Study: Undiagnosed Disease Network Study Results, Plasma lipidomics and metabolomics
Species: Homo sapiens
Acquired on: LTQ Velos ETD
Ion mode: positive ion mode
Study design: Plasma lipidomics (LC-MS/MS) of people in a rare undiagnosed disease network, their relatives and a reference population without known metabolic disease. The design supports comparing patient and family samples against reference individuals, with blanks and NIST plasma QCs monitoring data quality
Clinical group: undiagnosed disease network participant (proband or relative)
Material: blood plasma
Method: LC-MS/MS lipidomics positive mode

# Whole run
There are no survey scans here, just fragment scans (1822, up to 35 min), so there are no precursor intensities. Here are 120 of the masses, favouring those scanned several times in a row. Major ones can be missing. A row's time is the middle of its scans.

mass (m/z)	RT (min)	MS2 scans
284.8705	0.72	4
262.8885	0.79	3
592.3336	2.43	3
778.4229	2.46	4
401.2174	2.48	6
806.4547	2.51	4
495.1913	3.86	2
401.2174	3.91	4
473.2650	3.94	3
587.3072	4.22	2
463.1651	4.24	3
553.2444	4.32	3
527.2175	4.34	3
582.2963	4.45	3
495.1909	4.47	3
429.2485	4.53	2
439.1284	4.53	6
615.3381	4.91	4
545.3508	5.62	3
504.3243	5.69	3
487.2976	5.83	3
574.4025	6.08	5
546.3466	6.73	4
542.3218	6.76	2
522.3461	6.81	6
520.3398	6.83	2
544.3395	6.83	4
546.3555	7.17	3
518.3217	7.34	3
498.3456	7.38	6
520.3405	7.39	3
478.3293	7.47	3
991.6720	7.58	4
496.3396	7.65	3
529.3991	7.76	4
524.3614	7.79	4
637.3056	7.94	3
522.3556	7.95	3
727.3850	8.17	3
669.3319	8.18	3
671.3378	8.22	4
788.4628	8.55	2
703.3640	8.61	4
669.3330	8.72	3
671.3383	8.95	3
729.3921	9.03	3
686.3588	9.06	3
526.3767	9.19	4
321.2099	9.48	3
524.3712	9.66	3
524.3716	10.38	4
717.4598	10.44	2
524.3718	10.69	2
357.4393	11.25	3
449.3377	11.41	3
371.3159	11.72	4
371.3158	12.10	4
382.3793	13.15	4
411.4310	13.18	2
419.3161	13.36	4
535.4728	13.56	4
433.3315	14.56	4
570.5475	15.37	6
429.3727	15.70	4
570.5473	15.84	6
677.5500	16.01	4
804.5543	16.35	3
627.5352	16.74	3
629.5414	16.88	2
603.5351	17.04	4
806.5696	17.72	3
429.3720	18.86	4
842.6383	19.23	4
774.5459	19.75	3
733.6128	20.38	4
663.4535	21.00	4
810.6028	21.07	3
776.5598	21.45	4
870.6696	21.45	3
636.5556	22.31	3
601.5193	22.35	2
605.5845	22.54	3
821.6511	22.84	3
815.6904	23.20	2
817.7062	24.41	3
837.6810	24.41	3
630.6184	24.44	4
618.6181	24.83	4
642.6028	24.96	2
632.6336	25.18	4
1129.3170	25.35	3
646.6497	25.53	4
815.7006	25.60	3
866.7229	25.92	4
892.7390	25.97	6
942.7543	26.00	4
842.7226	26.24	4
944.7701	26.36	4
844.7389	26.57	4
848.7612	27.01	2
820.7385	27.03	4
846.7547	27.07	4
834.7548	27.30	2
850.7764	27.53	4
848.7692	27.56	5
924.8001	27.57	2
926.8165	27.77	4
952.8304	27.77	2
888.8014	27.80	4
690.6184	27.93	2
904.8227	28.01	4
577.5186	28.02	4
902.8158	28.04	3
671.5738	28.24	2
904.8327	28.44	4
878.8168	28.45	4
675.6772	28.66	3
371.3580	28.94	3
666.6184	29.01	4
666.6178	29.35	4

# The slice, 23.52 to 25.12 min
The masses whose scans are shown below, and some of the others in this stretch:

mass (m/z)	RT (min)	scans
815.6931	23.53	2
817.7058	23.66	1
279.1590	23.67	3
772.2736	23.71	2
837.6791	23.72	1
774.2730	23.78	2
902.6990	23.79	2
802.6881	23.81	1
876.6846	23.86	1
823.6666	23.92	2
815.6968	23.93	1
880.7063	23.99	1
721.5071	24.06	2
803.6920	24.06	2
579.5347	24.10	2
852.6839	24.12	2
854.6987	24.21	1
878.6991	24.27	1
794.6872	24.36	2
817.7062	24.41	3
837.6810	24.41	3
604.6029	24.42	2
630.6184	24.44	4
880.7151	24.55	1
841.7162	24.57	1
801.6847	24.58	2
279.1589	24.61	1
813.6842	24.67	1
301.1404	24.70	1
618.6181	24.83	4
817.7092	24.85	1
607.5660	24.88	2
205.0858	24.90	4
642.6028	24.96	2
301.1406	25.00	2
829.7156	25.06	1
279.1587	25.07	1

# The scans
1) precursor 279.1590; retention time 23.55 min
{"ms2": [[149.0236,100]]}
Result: Tentatively Dibutyl phthalate, CCCCOC(=O)c1ccccc1C(=O)OCCCC or a related isomer (C16H22O4, [M+H]+). Class: Benzene and substituted derivatives.

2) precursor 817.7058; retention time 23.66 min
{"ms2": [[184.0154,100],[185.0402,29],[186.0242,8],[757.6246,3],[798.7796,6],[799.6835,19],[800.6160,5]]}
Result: Best ion formula, uncertain: C47H96N2O6P+. The selected precursor is its M+2 isotope peak.

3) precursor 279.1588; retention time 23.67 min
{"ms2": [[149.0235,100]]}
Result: C16H23O4+; most likely C16H22O4 as [M+H]+. No structure assigned. Class: Benzene and substituted derivatives.
Candidates for C16H22O4 [M+H]+, with the chance of each: Dibutyl phthalate, CCCCOC(=O)c1ccccc1C(=O)OCCCC 0.27; Diisobutyl phthalate, CC(C)COC(=O)c1ccccc1C(=O)OCC(C)C 0.06; Octyl hydrogen phthalate, CCCCCCCCOC(=O)c1ccccc1C(=O)O 0.06; none of these 0.61

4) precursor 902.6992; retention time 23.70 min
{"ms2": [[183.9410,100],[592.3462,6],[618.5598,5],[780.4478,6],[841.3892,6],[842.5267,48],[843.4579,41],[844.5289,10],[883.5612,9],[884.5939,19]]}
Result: Best ion formula, uncertain: C54H97NO7P+. This scan alone may not settle the call. Some main peaks are unassigned, so the spectrum may be mixed.

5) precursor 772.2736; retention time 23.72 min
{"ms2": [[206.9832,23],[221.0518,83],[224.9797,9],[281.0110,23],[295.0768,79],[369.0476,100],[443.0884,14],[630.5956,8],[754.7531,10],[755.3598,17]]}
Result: Likely siloxane background ion. This scan alone may not settle the call.

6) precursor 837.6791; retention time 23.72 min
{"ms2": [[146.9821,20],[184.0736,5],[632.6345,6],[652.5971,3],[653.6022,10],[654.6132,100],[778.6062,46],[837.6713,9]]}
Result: Mass differences fit C3H9N to 778.6062. Probably SM 42:1;O2, C47H95N2O6P, as [M+Na]+.

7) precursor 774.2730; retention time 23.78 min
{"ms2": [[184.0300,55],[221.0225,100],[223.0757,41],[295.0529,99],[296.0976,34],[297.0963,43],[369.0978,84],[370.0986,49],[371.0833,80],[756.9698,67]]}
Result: Likely siloxane background ion. This scan alone may not settle the call.

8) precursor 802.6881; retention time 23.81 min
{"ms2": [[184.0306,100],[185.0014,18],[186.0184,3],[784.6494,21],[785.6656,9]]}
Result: Best ion formula, uncertain: C46H94N2O6P+. The selected precursor is its M+1 isotope peak.

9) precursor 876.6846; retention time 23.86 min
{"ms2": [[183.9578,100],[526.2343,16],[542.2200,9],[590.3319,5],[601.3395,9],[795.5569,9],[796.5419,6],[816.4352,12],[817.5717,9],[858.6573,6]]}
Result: Best ion formula, uncertain: C52H95NO7P+. This scan alone may not settle the call. Some main peaks are unassigned, so the spectrum may be mixed.

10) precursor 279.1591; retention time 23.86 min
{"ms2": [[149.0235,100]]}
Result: C16H23O4+; most likely C16H22O4 as [M+H]+. No structure assigned. Class: Benzene and substituted derivatives.
Candidates for C16H22O4 [M+H]+, with the chance of each: Diisobutyl phthalate, CC(C)COC(=O)c1ccccc1C(=O)OCC(C)C 0.27; Dibutyl phthalate, CCCCOC(=O)c1ccccc1C(=O)OCCCC 0.07; Octyl hydrogen phthalate, CCCCCCCCOC(=O)c1ccccc1C(=O)O 0.07; none of these 0.59

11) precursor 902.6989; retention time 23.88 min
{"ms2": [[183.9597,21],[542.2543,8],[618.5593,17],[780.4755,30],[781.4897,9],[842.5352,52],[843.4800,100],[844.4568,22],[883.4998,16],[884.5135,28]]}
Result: Best ion formula, uncertain: C54H97NO7P+. This scan alone may not settle the call. Some main peaks are unassigned, so the spectrum may be mixed.

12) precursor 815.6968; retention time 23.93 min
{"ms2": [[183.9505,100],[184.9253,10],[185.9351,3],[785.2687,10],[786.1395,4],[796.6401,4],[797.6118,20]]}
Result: Best ion formula, uncertain: C47H96N2O6P+. This scan alone may not settle the call. Some main peaks are unassigned, so the spectrum may be mixed.

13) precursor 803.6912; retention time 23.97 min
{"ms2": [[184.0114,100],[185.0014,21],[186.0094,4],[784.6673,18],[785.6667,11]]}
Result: Best ion formula, uncertain: C46H94N2O6P+. The selected precursor is its M+2 isotope peak.

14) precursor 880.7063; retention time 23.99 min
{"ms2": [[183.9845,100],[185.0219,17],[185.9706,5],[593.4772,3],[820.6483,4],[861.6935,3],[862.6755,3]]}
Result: Best ion formula, uncertain: C52H97NO7P+. The selected precursor is its M+2 isotope peak.

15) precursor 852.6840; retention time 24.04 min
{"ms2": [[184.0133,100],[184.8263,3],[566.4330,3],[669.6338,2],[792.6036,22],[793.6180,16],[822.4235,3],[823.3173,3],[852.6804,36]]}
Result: Best ion formula, uncertain: C50H95NO7P+. This scan alone may not settle the call.

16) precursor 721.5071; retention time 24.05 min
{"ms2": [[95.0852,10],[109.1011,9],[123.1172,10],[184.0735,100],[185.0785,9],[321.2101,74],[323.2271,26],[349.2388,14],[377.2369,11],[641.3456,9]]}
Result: By mass alone: 123.1172 C9H15+, 109.1011 C8H13+, 95.0852 C7H11+.

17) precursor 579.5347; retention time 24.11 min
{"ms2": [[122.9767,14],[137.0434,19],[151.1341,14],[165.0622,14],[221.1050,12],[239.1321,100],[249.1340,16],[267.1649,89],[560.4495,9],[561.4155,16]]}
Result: Ion formula C37H71O4+; adduct and structure open. This scan alone may not settle the call.

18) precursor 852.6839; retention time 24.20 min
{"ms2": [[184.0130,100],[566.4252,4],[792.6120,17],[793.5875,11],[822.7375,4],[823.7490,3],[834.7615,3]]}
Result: Best ion formula, uncertain: C50H95NO7P+. This scan alone may not settle the call.

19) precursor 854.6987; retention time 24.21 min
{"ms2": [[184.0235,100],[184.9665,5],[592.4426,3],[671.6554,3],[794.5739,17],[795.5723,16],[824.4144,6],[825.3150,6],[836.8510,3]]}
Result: Best ion formula, uncertain: C50H97NO7P+. This scan alone may not settle the call.

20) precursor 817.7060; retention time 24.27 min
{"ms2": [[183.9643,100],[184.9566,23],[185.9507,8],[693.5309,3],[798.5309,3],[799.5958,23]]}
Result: Best ion formula, uncertain: C47H96N2O6P+. The selected precursor is its M+2 isotope peak.

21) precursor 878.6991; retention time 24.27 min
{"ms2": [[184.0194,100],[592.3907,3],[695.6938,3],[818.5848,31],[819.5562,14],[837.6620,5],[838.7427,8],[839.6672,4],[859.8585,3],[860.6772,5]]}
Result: Best ion formula, uncertain: C52H97NO7P+. Some main peaks are unassigned, so the spectrum may be mixed.

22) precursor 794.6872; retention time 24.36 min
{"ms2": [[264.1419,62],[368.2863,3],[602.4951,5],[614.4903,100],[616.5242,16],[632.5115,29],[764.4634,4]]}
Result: Ion formula C48H92NO7+; adduct and structure open. This scan alone may not settle the call. Some main peaks are unassigned, so the spectrum may be mixed.

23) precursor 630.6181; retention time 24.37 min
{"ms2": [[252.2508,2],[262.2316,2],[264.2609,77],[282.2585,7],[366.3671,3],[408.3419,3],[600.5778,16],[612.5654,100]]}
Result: Ion formula C42H80NO2+; adduct and structure open. This scan alone may not settle the call. Some main peaks are unassigned, so the spectrum may be mixed.

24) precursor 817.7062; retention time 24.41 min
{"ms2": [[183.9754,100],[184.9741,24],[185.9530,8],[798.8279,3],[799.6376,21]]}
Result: Best ion formula, uncertain: C47H96N2O6P+. The selected precursor is its M+2 isotope peak.

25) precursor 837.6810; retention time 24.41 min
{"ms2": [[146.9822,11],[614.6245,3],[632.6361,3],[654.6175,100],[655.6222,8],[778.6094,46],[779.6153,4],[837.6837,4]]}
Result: Mass differences fit C3H9N to 778.6094. Probably SM 42:1;O2, C47H95N2O6P, as [M+Na]+.

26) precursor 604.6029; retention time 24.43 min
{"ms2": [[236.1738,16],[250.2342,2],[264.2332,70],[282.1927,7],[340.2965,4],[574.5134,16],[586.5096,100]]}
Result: Best ion formula, uncertain: C40H78NO2+. This scan alone may not settle the call. Some main peaks are unassigned, so the spectrum may be mixed.

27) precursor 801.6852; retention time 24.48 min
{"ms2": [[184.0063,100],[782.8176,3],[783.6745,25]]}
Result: Mass differences fit H2O to 783.6745. Best ion formula, uncertain: C46H94N2O6P+. This scan alone may not settle the call.

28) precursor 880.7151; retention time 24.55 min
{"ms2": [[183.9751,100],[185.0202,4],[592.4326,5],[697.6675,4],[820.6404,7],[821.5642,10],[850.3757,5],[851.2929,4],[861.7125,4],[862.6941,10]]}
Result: Best ion formula, uncertain: C52H99NO7P+. This scan alone may not settle the call.

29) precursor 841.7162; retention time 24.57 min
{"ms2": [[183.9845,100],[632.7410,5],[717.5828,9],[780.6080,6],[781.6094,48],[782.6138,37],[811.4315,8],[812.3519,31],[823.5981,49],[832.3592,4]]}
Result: Ion formula C49H98N2O6P+; adduct and structure open. This scan alone may not settle the call. Some main peaks are unassigned, so the spectrum may be mixed.

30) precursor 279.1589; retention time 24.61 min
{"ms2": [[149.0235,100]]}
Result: Tentatively Dibutyl phthalate, CCCCOC(=O)c1ccccc1C(=O)OCCCC or a related isomer (C16H22O4, [M+H]+). Class: Benzene and substituted derivatives.

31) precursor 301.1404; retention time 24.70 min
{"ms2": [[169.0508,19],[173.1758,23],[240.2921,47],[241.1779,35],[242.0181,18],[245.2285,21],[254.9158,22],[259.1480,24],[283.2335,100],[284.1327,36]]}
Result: Best ion formula, uncertain: C16H22NaO4+. This scan alone may not settle the call. Some main peaks are unassigned, so the spectrum may be mixed.

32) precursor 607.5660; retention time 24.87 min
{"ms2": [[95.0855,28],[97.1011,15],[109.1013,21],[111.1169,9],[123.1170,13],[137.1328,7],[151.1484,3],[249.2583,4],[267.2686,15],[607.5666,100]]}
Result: Ion formula C39H75O4+; adduct and structure open. Class: Glycerolipids.

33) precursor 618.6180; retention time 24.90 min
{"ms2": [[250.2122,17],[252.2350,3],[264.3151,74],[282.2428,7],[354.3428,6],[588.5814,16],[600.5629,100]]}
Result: Ion formula C41H80NO2+; adduct and structure open. This scan alone may not settle the call. Some main peaks are unassigned, so the spectrum may be mixed.

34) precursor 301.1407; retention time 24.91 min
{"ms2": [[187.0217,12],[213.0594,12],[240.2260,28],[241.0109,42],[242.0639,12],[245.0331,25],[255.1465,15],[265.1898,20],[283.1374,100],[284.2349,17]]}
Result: Best ion formula, uncertain: C16H22NaO4+. This scan alone may not settle the call. Some main peaks are unassigned, so the spectrum may be mixed.

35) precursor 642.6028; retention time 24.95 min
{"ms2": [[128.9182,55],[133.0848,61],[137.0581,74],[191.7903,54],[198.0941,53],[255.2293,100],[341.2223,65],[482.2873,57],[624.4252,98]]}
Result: Best ion formula, uncertain: C39H80NO5+. This scan alone may not settle the call.

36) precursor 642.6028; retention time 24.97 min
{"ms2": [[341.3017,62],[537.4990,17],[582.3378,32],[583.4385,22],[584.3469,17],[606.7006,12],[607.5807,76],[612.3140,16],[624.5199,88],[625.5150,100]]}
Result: Best ion formula, uncertain: C39H80NO5+.

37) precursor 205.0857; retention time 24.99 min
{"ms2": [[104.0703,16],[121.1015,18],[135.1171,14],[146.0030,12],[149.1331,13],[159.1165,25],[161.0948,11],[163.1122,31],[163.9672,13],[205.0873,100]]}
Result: Best ion formula, uncertain: C12H13O3+. This scan alone may not settle the call.

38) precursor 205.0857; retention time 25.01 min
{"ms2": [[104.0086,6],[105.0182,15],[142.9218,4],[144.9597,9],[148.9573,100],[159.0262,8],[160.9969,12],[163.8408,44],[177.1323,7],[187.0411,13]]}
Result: Best ion formula, uncertain: C12H13O3+. This scan alone may not settle the call. Some main peaks are unassigned, so the spectrum may be mixed.

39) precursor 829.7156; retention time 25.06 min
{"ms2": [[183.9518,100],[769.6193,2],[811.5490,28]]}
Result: Best ion formula, uncertain: C48H98N2O6P+. Some main peaks are unassigned, so the spectrum may be mixed.

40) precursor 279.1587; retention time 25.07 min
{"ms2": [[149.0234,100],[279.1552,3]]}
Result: Tentatively Dibutyl phthalate, CCCCOC(=O)c1ccccc1C(=O)OCCCC or a related isomer (C16H22O4, [M+H]+). Class: Benzene and substituted derivatives.

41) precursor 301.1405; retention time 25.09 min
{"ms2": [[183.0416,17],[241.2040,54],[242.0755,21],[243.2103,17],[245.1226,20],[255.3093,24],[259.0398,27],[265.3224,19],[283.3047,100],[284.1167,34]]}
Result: Best ion formula, uncertain: C16H22NaO4+. This scan alone may not settle the call. Some main peaks are unassigned, so the spectrum may be mixed.

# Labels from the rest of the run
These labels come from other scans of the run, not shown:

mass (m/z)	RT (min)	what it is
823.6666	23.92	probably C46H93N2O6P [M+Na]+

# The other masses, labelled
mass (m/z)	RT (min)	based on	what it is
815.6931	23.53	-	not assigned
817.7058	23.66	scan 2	perhaps an isotope peak of C47H96N2O6P+
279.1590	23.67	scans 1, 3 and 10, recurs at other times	tentatively Dibutyl phthalate or an isomer, C16H22O4 [M+H]+, usually a lab contaminant (perhaps background, or a peak's tail)
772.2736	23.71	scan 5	probably a siloxane background ion
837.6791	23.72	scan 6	likely SM 42:1;O2, C47H95N2O6P [M+Na]+
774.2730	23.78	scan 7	probably a siloxane background ion
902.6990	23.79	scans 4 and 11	tentatively C54H97NO7P+ (the spectrum may be mixed)
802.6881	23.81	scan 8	perhaps an isotope peak of C46H94N2O6P+
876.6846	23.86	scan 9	tentatively C52H95NO7P+ (the spectrum may be mixed)
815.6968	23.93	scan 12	tentatively C47H96N2O6P+ (the spectrum may be mixed)
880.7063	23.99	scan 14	perhaps an isotope peak of C52H97NO7P+
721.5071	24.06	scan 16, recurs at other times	not assigned (perhaps background, or a peak's tail)
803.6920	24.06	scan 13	perhaps an isotope peak of C46H94N2O6P+
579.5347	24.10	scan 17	probably C37H71O4+
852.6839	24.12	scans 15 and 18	tentatively C50H95NO7P+
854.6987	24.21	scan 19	tentatively C50H97NO7P+
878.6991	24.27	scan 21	tentatively C52H97NO7P+ (the spectrum may be mixed)
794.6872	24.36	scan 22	probably C48H92NO7+ (the spectrum may be mixed)
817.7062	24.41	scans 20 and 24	perhaps an isotope peak of C47H96N2O6P+
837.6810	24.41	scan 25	likely SM 42:1;O2, C47H95N2O6P [M+Na]+
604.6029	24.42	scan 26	tentatively C40H78NO2+ (the spectrum may be mixed)
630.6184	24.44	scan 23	probably C42H80NO2+ (the spectrum may be mixed)
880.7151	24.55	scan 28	tentatively C52H99NO7P+
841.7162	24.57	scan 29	probably C49H98N2O6P+ (the spectrum may be mixed)
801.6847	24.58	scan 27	tentatively C46H94N2O6P+
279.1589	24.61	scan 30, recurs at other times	tentatively Dibutyl phthalate or an isomer, C16H22O4 [M+H]+, usually a lab contaminant (perhaps background, or a peak's tail)
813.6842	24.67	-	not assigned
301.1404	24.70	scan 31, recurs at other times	tentatively C16H22NaO4+ (the spectrum may be mixed) (perhaps background, or a peak's tail)
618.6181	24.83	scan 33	probably C41H80NO2+ (the spectrum may be mixed)
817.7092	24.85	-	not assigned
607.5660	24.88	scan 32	C39H75O4+
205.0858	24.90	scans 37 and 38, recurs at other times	tentatively C12H13O3+ (perhaps background, or a peak's tail)
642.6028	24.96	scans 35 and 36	tentatively C39H80NO5+
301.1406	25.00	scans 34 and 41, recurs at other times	tentatively C16H22NaO4+ (the spectrum may be mixed) (perhaps background, or a peak's tail)
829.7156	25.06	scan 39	tentatively C48H98N2O6P+ (the spectrum may be mixed)
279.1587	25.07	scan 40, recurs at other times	tentatively Dibutyl phthalate or an isomer, C16H22O4 [M+H]+, usually a lab contaminant (perhaps background, or a peak's tail)